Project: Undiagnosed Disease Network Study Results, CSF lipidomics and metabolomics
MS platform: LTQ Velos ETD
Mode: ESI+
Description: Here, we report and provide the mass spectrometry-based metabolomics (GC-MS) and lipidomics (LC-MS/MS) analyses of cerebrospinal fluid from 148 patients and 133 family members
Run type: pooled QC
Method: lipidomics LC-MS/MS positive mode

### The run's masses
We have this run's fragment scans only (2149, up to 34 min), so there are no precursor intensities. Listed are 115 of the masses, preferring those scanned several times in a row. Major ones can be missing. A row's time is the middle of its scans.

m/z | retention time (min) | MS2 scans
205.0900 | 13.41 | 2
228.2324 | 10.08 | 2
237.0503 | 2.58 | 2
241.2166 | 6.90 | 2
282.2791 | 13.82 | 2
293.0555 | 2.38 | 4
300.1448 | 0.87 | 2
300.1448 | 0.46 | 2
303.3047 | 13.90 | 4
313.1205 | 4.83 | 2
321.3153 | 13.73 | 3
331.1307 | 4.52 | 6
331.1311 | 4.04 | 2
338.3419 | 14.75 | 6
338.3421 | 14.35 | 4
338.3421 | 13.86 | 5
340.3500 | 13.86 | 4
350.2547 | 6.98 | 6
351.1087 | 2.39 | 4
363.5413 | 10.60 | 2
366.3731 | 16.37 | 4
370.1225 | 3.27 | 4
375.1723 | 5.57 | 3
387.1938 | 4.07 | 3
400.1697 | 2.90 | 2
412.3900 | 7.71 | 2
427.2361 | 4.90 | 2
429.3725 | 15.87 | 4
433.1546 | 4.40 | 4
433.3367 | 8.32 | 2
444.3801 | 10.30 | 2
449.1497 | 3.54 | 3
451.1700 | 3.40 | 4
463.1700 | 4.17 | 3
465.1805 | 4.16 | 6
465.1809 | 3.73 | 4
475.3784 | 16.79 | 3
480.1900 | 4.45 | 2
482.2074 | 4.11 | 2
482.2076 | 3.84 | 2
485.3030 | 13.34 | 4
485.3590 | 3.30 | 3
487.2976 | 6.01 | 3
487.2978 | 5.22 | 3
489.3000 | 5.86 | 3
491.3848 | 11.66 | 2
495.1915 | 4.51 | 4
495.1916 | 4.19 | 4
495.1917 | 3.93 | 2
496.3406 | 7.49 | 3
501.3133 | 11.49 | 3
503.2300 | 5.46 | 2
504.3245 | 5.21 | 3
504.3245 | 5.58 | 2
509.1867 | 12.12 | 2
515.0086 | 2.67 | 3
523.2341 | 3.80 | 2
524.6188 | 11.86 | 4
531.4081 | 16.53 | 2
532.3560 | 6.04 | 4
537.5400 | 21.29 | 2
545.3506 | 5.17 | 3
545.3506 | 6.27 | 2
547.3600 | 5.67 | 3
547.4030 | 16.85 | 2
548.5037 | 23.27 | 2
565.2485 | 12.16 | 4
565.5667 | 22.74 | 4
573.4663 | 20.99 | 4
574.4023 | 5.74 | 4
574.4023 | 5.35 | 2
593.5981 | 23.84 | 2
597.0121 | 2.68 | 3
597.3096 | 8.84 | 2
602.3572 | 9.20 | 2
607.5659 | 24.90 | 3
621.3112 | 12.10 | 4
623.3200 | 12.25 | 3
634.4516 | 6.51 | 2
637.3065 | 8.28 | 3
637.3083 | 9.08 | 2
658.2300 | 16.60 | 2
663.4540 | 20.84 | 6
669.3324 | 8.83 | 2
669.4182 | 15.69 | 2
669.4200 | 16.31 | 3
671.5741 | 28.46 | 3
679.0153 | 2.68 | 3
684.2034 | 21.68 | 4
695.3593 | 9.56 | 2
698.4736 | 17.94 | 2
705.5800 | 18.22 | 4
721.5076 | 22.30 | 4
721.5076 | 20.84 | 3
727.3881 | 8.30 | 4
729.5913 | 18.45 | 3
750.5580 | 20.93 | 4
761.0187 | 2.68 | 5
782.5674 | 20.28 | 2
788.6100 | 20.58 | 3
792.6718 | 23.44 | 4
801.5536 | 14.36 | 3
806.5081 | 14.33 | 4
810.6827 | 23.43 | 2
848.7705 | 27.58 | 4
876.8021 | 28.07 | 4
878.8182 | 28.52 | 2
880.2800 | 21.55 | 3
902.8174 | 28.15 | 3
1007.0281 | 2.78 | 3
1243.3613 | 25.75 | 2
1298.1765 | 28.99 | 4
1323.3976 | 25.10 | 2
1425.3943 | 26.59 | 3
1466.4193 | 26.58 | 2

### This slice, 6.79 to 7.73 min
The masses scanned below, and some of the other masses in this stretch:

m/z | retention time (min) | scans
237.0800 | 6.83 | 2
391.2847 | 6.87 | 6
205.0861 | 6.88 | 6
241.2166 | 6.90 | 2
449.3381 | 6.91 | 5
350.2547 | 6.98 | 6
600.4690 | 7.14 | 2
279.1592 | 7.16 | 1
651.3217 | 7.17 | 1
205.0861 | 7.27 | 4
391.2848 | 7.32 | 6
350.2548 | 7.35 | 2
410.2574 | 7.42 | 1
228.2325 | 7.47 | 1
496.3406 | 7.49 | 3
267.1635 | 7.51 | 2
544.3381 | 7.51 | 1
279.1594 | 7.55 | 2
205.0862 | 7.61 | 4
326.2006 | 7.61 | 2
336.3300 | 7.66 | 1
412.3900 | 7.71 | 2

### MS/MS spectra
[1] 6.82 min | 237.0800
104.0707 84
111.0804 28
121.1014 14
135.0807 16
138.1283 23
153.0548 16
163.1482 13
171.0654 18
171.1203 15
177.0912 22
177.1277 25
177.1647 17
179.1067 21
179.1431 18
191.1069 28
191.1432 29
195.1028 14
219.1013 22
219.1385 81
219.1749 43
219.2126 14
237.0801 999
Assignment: Fragments with one fitting formula: 135.0807 C9H11O+, 121.1014 C9H13+, 111.0804 C7H11O+.

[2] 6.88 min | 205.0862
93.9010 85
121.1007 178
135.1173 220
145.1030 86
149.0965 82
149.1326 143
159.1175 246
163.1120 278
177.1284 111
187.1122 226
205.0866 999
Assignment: Tentative composition C12H13O3+. A better scan would help confirm this.

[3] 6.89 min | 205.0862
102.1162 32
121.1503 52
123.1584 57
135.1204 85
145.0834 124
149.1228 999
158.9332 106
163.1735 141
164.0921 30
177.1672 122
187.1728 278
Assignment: The ion is C12H13O3+. A better scan would help confirm this. Some main peaks are unassigned, so the spectrum may be mixed.

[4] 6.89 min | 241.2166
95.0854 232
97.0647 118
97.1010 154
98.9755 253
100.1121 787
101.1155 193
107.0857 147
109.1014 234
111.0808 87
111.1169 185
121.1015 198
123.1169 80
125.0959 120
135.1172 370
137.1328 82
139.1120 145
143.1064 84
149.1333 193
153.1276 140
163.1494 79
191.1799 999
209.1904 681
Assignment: Likely formula C15H28O2 ([M+H]+, ion C15H29O2+). (p = 0.95) Likely class: Fatty Acyls.

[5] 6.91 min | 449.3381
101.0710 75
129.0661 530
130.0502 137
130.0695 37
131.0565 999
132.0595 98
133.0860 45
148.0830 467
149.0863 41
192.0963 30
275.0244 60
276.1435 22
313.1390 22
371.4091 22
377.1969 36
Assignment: Fragments with one fitting formula: 130.0502 C5H8NO3+, 129.0661 C5H9N2O2+, 101.0710 C4H9N2O+.

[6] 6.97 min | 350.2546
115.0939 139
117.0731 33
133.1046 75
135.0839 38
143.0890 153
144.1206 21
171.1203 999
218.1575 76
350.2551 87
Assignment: Candidate ion formulas, none certain: C18H40NOS2+, score 0.58. Top candidate: [M+H]+ of C18H39NOS2.

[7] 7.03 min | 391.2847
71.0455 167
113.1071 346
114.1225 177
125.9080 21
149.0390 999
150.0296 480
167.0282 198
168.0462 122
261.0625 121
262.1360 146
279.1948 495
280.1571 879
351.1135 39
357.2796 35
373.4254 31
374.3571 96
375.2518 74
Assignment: Tentative composition C24H39O4+. Some main peaks are unassigned, so the spectrum may be mixed.

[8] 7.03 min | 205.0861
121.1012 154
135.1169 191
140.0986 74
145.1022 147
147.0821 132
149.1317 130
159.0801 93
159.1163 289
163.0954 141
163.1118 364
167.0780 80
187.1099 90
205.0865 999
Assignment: Tentative composition C12H13O3+. A better scan would help confirm this.

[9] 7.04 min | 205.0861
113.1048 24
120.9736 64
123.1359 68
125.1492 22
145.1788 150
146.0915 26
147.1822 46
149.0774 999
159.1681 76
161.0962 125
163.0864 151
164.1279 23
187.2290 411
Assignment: Tentative composition C12H13O3+. A better scan would help confirm this. Some main peaks are unassigned, so the spectrum may be mixed.

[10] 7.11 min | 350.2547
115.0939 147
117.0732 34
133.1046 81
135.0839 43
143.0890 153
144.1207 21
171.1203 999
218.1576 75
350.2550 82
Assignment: Candidate ion formulas, none certain: C18H40NOS2+, score 0.09.

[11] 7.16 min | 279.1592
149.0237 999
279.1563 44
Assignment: Tentatively Dibutyl phthalate, CCCCOC(=O)c1ccccc1C(=O)OCCCC or a related isomer (C16H22O4, [M+H]+). (p = 0.51)

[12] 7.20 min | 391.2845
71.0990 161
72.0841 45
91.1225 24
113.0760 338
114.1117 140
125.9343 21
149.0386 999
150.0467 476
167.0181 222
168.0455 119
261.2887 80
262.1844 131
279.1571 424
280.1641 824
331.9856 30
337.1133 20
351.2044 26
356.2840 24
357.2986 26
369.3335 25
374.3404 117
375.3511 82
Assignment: Likely formula C24H38O4 ([M+H]+, ion C24H39O4+).

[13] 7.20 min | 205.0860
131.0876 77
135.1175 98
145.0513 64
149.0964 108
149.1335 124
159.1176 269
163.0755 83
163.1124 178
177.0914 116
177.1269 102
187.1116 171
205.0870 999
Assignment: Tentative composition C12H13O3+. A better scan would help confirm this.

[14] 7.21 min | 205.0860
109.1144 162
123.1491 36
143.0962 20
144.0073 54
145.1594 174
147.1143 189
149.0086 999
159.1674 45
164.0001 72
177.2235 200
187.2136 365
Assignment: Tentative composition C12H13O3+. A better scan would help confirm this. Some main peaks are unassigned, so the spectrum may be mixed.

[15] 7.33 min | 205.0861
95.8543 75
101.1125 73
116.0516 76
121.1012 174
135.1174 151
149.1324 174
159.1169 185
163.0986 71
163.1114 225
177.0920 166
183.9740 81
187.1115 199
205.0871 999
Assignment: The ion is C12H13O3+. A better scan would help confirm this.

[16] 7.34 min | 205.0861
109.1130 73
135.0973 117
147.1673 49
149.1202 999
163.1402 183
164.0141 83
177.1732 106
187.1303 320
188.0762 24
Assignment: Tentative composition C12H13O3+. A better scan would help confirm this. Some main peaks are unassigned, so the spectrum may be mixed.

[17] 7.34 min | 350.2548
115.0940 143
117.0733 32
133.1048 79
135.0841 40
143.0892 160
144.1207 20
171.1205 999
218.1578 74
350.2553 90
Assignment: Candidate ion formulas, none certain: C18H40NOS2+, score 0.14.

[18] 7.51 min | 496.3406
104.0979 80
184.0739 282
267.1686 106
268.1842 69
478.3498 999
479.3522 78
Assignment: Tentative composition C24H51NO7P+. Some main peaks are unassigned, so the spectrum may be mixed.

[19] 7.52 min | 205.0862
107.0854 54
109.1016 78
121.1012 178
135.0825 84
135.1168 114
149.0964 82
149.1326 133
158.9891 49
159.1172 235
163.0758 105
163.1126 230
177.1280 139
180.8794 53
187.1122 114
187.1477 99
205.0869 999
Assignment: Tentative composition C12H13O3+. A better scan would help confirm this.

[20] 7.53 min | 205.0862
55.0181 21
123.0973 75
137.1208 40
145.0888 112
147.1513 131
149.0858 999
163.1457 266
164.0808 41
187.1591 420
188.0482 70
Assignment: The ion is C12H13O3+. A better scan would help confirm this. Some main peaks are unassigned, so the spectrum may be mixed.

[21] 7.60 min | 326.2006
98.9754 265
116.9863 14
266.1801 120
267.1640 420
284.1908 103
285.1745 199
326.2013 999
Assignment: Mass differences fit C2H2O to 284.1908, C2H4O2 to 266.1801.

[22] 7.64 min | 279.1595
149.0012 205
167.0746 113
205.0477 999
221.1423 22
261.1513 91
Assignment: The ion is C16H23O4+. A better scan would help confirm this. Some main peaks are unassigned, so the spectrum may be mixed.

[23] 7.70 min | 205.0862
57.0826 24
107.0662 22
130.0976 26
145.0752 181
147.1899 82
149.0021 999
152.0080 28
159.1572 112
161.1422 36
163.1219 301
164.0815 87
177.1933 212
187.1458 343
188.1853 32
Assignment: Tentative composition C12H13O3+. A better scan would help confirm this. Some main peaks are unassigned, so the spectrum may be mixed.

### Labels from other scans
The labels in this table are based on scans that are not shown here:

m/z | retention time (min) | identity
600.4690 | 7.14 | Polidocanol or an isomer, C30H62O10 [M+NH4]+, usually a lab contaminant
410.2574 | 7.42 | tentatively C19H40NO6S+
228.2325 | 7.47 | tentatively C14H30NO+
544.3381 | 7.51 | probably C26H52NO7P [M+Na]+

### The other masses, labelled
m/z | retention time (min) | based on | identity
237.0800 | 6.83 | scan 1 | unknown
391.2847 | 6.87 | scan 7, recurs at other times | tentatively C24H39O4+ (the spectrum may be mixed) (perhaps background, or a peak's tail)
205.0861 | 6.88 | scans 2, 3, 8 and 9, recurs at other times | tentatively C12H13O3+ (perhaps background, or a peak's tail)
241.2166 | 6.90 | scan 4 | probably C15H28O2 [M+H]+
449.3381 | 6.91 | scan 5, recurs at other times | unknown (perhaps background, or a peak's tail)
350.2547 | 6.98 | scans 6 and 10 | unknown
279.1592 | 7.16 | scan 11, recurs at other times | tentatively Dibutyl phthalate or an isomer, C16H22O4 [M+H]+, usually a lab contaminant (perhaps background, or a peak's tail)
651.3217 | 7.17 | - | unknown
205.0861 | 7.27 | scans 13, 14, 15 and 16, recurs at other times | tentatively C12H13O3+ (perhaps background, or a peak's tail)
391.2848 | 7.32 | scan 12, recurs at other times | probably C24H38O4 [M+H]+ (perhaps background, or a peak's tail)
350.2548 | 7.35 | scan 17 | unknown
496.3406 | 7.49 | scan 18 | tentatively C24H51NO7P+ (the spectrum may be mixed)
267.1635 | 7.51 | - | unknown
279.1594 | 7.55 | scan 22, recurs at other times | probably C16H23O4+ (the spectrum may be mixed) (perhaps background, or a peak's tail)
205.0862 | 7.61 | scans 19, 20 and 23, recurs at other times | tentatively C12H13O3+ (perhaps background, or a peak's tail)
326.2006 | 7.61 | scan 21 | unknown
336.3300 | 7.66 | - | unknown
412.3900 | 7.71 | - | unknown